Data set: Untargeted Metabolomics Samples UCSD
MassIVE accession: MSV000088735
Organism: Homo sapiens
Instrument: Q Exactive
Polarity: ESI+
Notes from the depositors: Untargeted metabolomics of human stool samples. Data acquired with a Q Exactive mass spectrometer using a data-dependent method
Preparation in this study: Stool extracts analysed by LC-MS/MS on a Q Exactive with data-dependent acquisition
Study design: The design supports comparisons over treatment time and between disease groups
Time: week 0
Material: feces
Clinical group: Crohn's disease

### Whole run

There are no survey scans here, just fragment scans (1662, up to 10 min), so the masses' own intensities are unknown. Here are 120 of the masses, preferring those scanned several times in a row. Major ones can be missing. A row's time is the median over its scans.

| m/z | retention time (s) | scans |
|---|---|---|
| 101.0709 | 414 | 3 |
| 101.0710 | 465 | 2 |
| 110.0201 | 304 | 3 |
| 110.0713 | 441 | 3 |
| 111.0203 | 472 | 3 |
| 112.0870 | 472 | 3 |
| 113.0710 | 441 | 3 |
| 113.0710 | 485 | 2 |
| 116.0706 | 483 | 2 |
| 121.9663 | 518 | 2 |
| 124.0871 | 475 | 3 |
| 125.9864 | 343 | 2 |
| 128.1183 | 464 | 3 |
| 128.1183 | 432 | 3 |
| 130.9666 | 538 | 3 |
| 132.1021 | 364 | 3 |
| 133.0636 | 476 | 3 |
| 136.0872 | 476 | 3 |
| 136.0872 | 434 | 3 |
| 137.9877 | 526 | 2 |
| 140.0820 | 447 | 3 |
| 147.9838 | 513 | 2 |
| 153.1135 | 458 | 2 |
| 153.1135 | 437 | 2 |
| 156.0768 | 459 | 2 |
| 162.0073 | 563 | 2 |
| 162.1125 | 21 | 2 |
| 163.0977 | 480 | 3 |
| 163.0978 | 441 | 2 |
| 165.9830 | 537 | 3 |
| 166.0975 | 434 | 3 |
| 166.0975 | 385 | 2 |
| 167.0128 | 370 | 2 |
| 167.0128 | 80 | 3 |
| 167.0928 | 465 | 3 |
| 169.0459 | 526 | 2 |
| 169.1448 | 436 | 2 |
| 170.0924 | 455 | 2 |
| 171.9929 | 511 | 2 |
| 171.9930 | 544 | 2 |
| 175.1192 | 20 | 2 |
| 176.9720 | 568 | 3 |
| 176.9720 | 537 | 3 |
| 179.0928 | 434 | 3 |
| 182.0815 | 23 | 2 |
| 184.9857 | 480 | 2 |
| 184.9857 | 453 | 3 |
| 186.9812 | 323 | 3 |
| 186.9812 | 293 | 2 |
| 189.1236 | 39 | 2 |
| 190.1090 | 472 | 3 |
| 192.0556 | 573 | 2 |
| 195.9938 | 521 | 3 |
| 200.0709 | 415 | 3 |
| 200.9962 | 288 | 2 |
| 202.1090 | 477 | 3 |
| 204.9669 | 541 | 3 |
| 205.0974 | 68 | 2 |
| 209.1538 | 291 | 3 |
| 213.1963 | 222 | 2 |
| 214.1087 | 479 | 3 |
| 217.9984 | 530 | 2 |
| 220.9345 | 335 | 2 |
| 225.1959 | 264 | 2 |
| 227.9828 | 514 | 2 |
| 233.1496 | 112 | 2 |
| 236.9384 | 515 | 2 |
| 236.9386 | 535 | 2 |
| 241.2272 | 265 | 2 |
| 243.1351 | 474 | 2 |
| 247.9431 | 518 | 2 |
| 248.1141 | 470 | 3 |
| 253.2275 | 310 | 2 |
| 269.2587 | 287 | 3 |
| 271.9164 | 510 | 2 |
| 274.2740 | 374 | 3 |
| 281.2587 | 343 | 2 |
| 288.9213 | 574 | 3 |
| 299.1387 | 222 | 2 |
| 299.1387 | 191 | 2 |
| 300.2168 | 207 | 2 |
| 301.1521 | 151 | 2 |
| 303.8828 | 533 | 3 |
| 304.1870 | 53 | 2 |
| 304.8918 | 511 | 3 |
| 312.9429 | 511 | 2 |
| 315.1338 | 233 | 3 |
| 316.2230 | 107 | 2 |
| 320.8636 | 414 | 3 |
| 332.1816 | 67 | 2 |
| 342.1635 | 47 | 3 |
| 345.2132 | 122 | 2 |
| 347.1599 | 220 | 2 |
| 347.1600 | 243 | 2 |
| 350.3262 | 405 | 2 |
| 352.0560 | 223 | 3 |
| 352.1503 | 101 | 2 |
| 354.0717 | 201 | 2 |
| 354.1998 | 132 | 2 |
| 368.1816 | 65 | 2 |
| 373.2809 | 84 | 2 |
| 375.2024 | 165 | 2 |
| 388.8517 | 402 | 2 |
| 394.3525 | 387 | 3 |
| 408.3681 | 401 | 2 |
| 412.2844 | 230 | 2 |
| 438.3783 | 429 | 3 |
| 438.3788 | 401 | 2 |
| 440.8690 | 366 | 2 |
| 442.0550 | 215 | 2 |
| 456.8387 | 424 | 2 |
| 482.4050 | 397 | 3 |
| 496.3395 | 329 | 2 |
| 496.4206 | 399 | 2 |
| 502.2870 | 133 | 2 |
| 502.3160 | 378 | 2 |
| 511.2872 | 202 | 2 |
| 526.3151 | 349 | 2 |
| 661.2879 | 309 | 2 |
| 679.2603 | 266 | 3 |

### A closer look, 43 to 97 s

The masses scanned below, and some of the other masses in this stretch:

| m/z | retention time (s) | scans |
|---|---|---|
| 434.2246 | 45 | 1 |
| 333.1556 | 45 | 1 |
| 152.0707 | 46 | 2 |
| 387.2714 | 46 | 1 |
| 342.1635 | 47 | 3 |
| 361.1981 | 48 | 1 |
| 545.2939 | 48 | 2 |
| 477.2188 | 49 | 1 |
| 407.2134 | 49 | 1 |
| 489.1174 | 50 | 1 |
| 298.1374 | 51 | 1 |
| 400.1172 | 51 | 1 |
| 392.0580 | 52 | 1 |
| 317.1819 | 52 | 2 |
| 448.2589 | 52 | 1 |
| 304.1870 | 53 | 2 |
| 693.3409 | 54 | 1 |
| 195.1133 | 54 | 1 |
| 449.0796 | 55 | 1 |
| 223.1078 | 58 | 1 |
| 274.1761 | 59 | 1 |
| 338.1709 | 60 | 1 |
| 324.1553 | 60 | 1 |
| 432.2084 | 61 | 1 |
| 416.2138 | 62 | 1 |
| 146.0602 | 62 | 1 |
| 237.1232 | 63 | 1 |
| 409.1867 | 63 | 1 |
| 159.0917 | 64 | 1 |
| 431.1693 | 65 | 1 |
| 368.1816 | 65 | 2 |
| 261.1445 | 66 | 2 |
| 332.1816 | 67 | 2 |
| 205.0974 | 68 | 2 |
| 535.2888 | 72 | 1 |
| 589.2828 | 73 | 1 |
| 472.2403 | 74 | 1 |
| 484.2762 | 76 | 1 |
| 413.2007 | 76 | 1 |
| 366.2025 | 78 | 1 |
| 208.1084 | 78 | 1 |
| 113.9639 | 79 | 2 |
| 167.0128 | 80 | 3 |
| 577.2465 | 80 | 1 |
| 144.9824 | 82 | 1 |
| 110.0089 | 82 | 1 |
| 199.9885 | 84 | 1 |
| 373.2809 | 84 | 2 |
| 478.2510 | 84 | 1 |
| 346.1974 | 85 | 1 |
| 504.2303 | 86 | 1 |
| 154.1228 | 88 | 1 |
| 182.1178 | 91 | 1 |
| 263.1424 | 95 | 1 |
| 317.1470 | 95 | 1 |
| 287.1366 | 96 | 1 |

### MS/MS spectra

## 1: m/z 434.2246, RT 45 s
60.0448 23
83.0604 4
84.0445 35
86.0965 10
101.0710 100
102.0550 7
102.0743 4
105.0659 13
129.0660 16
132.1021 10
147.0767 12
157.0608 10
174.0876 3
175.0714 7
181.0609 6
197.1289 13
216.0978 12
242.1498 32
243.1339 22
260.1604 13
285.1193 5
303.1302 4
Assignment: Ion C17H32N5O8+, likely [M+H]+ of C17H31N5O8; structure open. Estimated probability 0.98. Likely class: Polypeptides.
Annotated peaks:
- 60.0448: C2H6NO+
- 84.0445: C4H6NO+
- 86.0965: C5H12N+
- 101.0710: C4H9N2O+
- 102.0550: C4H8NO2+
- 105.0659: C3H9N2O2+
- 129.0660: C5H9N2O2+
- 132.1021: C6H14NO2+
- 147.0767: C5H11N2O3+
- 157.0608: C6H9N2O3+
- 175.0714: C6H11N2O4+
- 181.0609: C8H9N2O3+
- 197.1289: C10H17N2O2+
- 216.0978: C8H14N3O4+
- 242.1498: C11H20N3O3+
- 243.1339: C11H19N2O4+
- 260.1604: C11H22N3O4+
- 285.1193: C11H17N4O5+

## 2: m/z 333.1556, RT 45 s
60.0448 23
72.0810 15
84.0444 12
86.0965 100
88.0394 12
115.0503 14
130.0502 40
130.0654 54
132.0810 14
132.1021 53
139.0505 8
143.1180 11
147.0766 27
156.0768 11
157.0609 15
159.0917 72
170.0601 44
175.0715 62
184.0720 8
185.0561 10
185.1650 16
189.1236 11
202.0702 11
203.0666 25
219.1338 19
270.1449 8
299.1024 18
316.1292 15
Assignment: Ion C16H21N4O4+, likely [M+H]+ of C16H20N4O4; structure open. Estimated probability 0.94. Likely class: Carboxylic acids and derivatives.
Ranked candidates for C16H20N4O4 [M+H]+:
- 54% tryptophylglutamine, NC(=O)CCC(NC(=O)C(N)Cc1c[nH]c2ccccc12)C(=O)O
- 3% Tryptophyl-Gamma-glutamate, NC(CCC(=O)NC(=O)C(N)Cc1c[nH]c2ccccc12)C(=O)O
- 43% other
Annotated peaks:
- 60.0448: C2H6NO+
- 72.0810: C4H10N+
- 84.0444: C4H6NO+
- 86.0965: C5H12N+
- 88.0394: C3H6NO2+
- 115.0503: C4H7N2O2+
- 130.0502: C5H8NO3+
- 130.0654: C9H8N+
- 132.0810: C9H10N+
- 132.1021: C6H14NO2+
- 139.0505: C6H7N2O2+
- 143.1180: C7H15N2O+
- 147.0766: C5H11N2O3+
- 156.0768: C6H10N3O2+
- 157.0609: C6H9N2O3+
- 159.0917: C10H11N2+
- 170.0601: C11H8NO+
- 175.0715: C6H11N2O4+
- 185.0561: C7H9N2O4+
- 189.1236: C8H17N2O3+
- 202.0702: C6H10N4O4+•
- 316.1292: C16H18N3O4+ (NH3 lost)

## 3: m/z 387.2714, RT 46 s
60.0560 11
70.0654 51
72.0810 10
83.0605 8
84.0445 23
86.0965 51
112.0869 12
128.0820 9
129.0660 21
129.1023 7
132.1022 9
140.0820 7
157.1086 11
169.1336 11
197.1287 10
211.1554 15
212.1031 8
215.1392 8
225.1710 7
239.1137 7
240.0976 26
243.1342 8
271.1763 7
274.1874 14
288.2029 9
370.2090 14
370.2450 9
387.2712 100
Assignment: Ion C17H35N6O4+, likely [M+H]+ of C17H34N6O4; structure open. Estimated probability 0.96. Likely class: Polypeptides.
Annotated peaks:
- 70.0654: C4H8N+
- 72.0810: C4H10N+
- 83.0605: C4H7N2+
- 84.0445: C4H6NO+
- 86.0965: C5H12N+
- 112.0869: C5H10N3+
- 128.0820: C5H10N3O+
- 129.0660: C5H9N2O2+
- 129.1023: C6H13N2O+
- 132.1022: C6H14NO2+
- 140.0820: C6H10N3O+
- 157.1086: C6H13N4O+
- 169.1336: C9H17N2O+
- 197.1287: C10H17N2O2+
- 211.1554: C10H19N4O+
- 212.1031: C9H14N3O3+
- 215.1392: C10H19N2O3+
- 225.1710: C11H21N4O+
- 243.1342: C11H19N2O4+
- 271.1763: C12H23N4O3+
- 274.1874: C11H24N5O3+
- 288.2029: C12H26N5O3+ (C5H9NO lost)
- 370.2450: C17H32N5O4+ (NH3 lost)
- 387.2712: precursor

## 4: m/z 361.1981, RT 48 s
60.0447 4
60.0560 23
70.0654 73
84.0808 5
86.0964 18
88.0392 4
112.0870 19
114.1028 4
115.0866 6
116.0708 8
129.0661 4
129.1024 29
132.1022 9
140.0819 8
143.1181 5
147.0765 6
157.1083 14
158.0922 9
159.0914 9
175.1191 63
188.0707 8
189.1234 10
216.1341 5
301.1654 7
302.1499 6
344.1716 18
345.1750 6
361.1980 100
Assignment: Ion C17H25N6O3+, likely [M+H]+ of C17H24N6O3; structure open. Estimated probability 0.93. Likely class: Carboxylic acids and derivatives.
Ranked candidates for C17H24N6O3 [M+H]+:
- 19% N=C(N)NCCCC(N)C(=O)NC(Cc1c[nH]c2ccccc12)C(=O)O
- 81% other
Annotated peaks:
- 60.0447: C2H6NO+
- 70.0654: C4H8N+
- 84.0808: C5H10N+
- 86.0964: C5H12N+
- 88.0392: C3H6NO2+
- 112.0870: C5H10N3+
- 114.1028: C5H12N3+
- 115.0866: C5H11N2O+
- 116.0708: C5H10NO2+
- 129.0661: C5H9N2O2+
- 129.1024: C6H13N2O+
- 132.1022: C6H14NO2+
- 140.0819: C6H10N3O+
- 143.1181: C7H15N2O+
- 147.0765: C5H11N2O3+
- 157.1083: C6H13N4O+
- 158.0922: C6H12N3O2+
- 159.0914: C10H11N2+
- 175.1191: C6H15N4O2+
- 188.0707: C11H10NO2+
- 189.1234: C8H17N2O3+
- 216.1341: C9H18N3O3+
- 301.1654: C16H21N4O2+ (CH4N2O lost)
- 302.1499: C16H20N3O3+ (CH5N3 lost)
- 344.1716: C17H22N5O3+ (NH3 lost)
- 361.1980: precursor

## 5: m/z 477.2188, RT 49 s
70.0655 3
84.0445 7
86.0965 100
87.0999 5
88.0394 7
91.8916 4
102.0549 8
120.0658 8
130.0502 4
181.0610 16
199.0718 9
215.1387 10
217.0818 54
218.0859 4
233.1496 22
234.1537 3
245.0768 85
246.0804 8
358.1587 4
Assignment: Ion C19H33N4O10+, likely [M+H]+ of C19H32N4O10; structure open. Estimated probability 1.00. Likely class: Polypeptides.
Annotated peaks:
- 84.0445: C4H6NO+
- 86.0965: C5H12N+
- 88.0394: C3H6NO2+
- 102.0549: C4H8NO2+
- 120.0658: C4H10NO3+
- 181.0610: C8H9N2O3+
- 199.0718: C8H11N2O4+
- 215.1387: C10H19N2O3+
- 217.0818: C8H13N2O5+
- 233.1496: C10H21N2O4+
- 245.0768: C9H13N2O6+

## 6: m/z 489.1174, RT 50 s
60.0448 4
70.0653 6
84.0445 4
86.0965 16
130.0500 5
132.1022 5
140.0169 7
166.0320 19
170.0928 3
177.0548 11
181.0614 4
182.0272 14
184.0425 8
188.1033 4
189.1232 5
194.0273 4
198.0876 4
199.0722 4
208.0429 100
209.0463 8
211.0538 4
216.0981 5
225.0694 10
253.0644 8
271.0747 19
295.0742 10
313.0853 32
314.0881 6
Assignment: Ion C19H25N2O11S+, likely [M+H]+ of C19H24N2O11S; structure open. Estimated probability 0.93. Likely class: Carboxylic acids and derivatives.
Ranked candidates for C19H24N2O11S [M+H]+:
- 14% CC(=O)Nc1ccc(O)c(SCC(NC(C)=O)C(=O)OC2OC(C(=O)O)C(O)C(O)C2O)c1 (in silico)
- 9% CC(=O)Nc1ccc(OC2OC(C(=O)O)C(O)C(O)C2O)c(SCC(NC(C)=O)C(=O)O)c1 (in silico)
- 77% other
Annotated peaks:
- 70.0653: C4H8N+
- 86.0965: C5H12N+
- 130.0500: C5H8NO3+
- 132.1022: C6H14NO2+
- 140.0169: C6H6NOS+
- 166.0320: C8H8NOS+
- 177.0548: C10H9O3+
- 181.0614: C8H9N2O3+
- 182.0272: C8H8NO2S+
- 184.0425: C8H10NO2S+
- 189.1232: C8H17N2O3+
- 199.0722: C8H11N2O4+
- 208.0429: C10H10NO2S+
- 271.0747: C11H15N2O4S+
- 295.0742: C13H15N2O4S+
- 313.0853: C13H17N2O5S+

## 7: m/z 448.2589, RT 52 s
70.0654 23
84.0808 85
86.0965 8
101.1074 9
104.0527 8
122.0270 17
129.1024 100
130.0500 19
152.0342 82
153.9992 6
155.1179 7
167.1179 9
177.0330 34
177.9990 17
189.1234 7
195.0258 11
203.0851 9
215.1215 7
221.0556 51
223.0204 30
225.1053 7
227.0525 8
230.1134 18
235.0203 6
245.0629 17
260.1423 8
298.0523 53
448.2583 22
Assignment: By mass alone: 167.1179 C9H15N2O+, 155.1179 C8H15N2O+, 130.0500 C5H8NO3+, 129.1024 C6H13N2O+, 101.1074 C5H13N2+, 86.0965 C5H12N+, 84.0808 C5H10N+, 70.0654 C4H8N+. Possible markers: 84.0808 (lysine or pipecolate immonium), 70.0654 (proline immonium). Ranked ion formulas (unconfirmed): C19H38N5O5S+, score 0.14.

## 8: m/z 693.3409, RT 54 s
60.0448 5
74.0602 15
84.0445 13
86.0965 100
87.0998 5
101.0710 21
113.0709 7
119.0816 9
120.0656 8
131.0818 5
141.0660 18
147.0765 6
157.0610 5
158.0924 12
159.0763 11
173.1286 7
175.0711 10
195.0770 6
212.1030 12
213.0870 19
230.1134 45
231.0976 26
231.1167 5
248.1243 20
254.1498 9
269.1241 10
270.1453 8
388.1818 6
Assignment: By mass alone: 173.1286 C8H17N2O2+, 159.0763 C6H11N2O3+, 158.0924 C6H12N3O2+, 157.0610 C6H9N2O3+, 147.0765 C5H11N2O3+, 141.0660 C6H9N2O2+, 131.0818 C5H11N2O2+, 120.0656 C4H10NO3+, 119.0816 C4H11N2O2+, 113.0709 C5H9N2O+, 101.0710 C4H9N2O+, 86.0965 C5H12N+, 84.0445 C4H6NO+, 74.0602 C3H8NO+, 60.0448 C2H6NO+. Possible markers: 86.0965 (leucine or isoleucine immonium). Ranked ion formulas (unconfirmed): C27H49N8O13+, score 0.18.

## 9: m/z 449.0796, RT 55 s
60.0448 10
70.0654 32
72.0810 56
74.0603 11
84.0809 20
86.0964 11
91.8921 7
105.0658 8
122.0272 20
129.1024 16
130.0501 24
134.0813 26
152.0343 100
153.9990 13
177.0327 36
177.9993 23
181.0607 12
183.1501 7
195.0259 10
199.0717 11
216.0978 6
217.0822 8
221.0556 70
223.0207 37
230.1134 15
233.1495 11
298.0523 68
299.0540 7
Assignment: By mass alone: 134.0813 C5H12NO3+, 130.0501 C5H8NO3+, 129.1024 C6H13N2O+, 105.0658 C3H9N2O2+, 86.0964 C5H12N+, 84.0809 C5H10N+, 74.0603 C3H8NO+, 72.0810 C4H10N+, 70.0654 C4H8N+, 60.0448 C2H6NO+. Possible markers: 84.0809 (lysine or pipecolate immonium), 70.0654 (proline immonium). Ranked ion formulas (unconfirmed): C15H21N4O8S2+, score 0.33.

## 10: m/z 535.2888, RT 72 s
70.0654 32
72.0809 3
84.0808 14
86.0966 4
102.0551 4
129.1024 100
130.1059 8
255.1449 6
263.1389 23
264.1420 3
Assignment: By mass alone: 129.1024 C6H13N2O+, 84.0808 C5H10N+, 70.0654 C4H8N+. Possible markers: 70.0654 (proline immonium).

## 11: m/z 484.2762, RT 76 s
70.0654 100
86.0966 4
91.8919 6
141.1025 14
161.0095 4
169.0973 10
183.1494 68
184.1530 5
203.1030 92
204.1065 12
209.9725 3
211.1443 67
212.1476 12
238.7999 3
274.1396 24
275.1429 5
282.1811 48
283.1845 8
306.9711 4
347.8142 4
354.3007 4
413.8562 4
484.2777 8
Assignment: Ion C22H38N5O7+, likely [M+H]+ of C22H37N5O7; structure open. Estimated probability 0.80.
Ranked candidates for C22H37N5O7 [M+H]+:
- 8% CC(C)CC(NC(=O)C1CCCN1C(=O)C(C)N)C(=O)N1CCCC1C(=O)NC(CO)C(=O)O (in silico)
- 4% CC(C)CC(NC(=O)C1CCCN1)C(=O)NC(CO)C(=O)NC(C)C(=O)N1CCCC1C(=O)O (in silico)
- 88% other
Annotated peaks:
- 70.0654: C4H8N+
- 141.1025: C7H13N2O+
- 169.0973: C8H13N2O2+
- 183.1494: C10H19N2O+
- 203.1030: C8H15N2O4+
- 211.1443: C11H19N2O2+
- 274.1396: C11H20N3O5+
- 282.1811: C14H24N3O3+
- 484.2777: precursor

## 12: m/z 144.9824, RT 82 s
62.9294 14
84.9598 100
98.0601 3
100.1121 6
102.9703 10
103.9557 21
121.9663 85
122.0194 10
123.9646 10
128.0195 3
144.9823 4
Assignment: Likely inorganic or metal-containing ion. Estimated probability 0.80.

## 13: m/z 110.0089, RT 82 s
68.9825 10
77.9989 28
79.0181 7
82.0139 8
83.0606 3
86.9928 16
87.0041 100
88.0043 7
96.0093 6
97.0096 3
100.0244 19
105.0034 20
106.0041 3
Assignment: Likely magnesium adduct ion: MgC3H4NO2+. Estimated probability 0.94.

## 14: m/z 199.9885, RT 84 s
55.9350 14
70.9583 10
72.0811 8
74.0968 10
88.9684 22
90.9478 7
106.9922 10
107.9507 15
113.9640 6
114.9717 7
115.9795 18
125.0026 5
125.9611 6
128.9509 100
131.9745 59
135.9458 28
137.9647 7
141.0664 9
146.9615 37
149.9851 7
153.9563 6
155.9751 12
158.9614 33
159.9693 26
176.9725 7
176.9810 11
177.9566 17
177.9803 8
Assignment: Likely inorganic or metal-containing ion. Estimated probability 0.80.

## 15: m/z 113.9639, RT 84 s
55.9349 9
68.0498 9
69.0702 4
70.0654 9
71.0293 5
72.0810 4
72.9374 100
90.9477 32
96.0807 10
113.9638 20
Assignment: Likely iron adduct ion: FeC2H4NO+. Estimated probability 0.97.

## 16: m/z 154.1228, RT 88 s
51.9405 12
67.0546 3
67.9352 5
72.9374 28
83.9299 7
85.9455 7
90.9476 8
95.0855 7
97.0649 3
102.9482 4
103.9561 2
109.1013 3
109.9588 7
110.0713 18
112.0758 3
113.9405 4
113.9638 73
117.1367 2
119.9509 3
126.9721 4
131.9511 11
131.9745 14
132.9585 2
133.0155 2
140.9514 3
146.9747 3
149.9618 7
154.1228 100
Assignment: Likely inorganic or metal-containing ion. Estimated probability 0.80.

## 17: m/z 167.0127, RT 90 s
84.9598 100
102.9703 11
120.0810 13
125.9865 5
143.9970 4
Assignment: Likely calcium adduct ion: CaC5H7N2O2+. Estimated probability 0.86.

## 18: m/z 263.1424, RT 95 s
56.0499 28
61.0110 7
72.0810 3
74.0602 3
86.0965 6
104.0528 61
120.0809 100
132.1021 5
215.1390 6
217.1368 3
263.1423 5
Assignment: Ion C11H23N2O3S+, likely [M+H]+ of C11H22N2O3S; structure open. Estimated probability 1.00. Likely class: Carboxylic acids and derivatives.
Annotated peaks:
- 56.0499: C3H6N+
- 61.0110: C2H5S+
- 86.0965: C5H12N+
- 104.0528: C4H10NS+
- 120.0809: C8H10N+
- 132.1021: C6H14NO2+
- 215.1390: C10H19N2O3+ (CH4S lost)
- 263.1423: precursor

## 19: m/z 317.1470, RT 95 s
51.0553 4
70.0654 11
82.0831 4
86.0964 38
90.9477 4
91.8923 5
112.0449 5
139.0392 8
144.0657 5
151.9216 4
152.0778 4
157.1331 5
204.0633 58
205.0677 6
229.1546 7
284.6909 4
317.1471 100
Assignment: [M+Na]+ of C15H22N2O4; probably H-Leu-Tyr-OH, CC(C)CC(N)C(=O)NC(Cc1ccc(O)cc1)C(=O)O or a near isomer. Estimated probability 0.74. Likely class: Carboxylic acids and derivatives.
Ranked candidates for C15H22N2O4 [M+Na]+:
- 24% H-Leu-Tyr-OH, CC(C)CC(N)C(=O)NC(Cc1ccc(O)cc1)C(=O)O
- 18% Ile-Tyr, CCC(C)C(N)C(=O)NC(Cc1ccc(O)cc1)C(=O)O
- 3% H-Tyr-Leu-OH, CC(C)CC(NC(=O)C(N)Cc1ccc(O)cc1)C(=O)O
- 55% other
Annotated peaks:
- 70.0654: C4H8N+
- 86.0964: C5H12N+
- 139.0392: C7H7O3+
- 144.0657: C6H10NO3+
- 157.1331: C8H17N2O+
- 204.0633: C9H11NNaO3+
- 229.1546: C11H21N2O3+ (C4HNaO lost)
- 317.1471: precursor

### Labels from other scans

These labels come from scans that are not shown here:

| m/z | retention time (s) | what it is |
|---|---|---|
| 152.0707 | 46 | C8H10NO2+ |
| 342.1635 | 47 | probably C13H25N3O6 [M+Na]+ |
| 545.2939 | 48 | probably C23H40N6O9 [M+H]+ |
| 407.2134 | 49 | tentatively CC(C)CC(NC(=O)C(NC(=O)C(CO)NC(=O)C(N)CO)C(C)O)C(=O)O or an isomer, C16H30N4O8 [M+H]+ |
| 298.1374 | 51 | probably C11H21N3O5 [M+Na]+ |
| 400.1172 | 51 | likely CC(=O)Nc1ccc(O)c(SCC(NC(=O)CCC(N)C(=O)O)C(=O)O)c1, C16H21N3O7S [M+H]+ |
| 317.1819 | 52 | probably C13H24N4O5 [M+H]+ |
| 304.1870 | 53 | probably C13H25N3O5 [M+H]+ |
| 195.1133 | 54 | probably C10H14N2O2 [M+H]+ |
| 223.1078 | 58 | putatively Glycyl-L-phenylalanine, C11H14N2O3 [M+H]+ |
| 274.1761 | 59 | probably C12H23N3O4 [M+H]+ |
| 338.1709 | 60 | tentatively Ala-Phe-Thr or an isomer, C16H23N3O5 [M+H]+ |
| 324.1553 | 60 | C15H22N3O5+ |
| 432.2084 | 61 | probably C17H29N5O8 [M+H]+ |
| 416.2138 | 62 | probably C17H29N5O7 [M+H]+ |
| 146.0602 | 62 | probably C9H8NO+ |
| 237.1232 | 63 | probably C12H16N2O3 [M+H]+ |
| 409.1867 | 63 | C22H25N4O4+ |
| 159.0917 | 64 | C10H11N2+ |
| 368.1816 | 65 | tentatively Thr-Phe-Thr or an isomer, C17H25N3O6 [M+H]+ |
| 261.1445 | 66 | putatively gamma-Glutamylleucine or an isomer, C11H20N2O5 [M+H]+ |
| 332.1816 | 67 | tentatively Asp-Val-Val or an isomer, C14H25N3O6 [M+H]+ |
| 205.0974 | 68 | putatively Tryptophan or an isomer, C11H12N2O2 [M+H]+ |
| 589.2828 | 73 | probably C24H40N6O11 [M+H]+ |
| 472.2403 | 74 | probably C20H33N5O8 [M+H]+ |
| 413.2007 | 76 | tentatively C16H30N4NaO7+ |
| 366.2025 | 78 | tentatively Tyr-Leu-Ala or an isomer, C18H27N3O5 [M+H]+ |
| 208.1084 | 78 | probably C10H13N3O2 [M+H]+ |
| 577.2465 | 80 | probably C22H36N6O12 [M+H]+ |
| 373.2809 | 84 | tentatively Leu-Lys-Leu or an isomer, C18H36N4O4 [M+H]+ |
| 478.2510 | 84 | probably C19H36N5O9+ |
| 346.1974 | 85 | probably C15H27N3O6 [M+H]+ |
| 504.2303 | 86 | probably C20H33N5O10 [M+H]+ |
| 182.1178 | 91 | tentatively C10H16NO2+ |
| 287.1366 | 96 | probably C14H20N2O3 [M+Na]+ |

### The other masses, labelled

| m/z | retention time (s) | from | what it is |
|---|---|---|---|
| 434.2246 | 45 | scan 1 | probably C17H31N5O8 [M+H]+ |
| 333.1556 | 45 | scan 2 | probably C16H20N4O4 [M+H]+ |
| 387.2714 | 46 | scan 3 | probably C17H34N6O4 [M+H]+ |
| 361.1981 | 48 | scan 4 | probably C17H24N6O3 [M+H]+ |
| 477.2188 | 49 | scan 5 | probably C19H32N4O10 [M+H]+ |
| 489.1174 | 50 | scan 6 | probably C19H24N2O11S [M+H]+ |
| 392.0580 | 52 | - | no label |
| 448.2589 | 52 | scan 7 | no label |
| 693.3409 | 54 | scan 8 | no label |
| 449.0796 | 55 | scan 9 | no label |
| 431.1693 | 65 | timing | probably [2M+Na]+ of the molecule that gives 205.0974 (putatively Tryptophan or an isomer) |
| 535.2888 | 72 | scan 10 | no label |
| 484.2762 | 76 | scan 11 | probably C22H37N5O7 [M+H]+ |
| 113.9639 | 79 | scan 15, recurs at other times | probably an iron adduct ion (perhaps background, or a peak's tail) |
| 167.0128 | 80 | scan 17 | probably a calcium adduct ion |
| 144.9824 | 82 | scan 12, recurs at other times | probably an inorganic or metal-containing ion (perhaps background, or a peak's tail) |
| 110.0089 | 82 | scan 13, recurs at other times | probably a magnesium adduct ion (perhaps background, or a peak's tail) |
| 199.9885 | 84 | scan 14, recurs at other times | probably an inorganic or metal-containing ion (perhaps background, or a peak's tail) |
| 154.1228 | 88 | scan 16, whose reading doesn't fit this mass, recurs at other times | no label (perhaps background, or a peak's tail) |
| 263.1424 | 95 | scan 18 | probably C11H22N2O3S [M+H]+ |
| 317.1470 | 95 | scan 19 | likely H-Leu-Tyr-OH or an isomer, C15H22N2O4 [M+Na]+ |

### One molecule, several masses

- At 68 s, 2 masses probably come from one molecule, putatively Tryptophan or an isomer (C11H12N2O2): 205.0974 [M+H]+ and 431.1693 [2M+Na]+.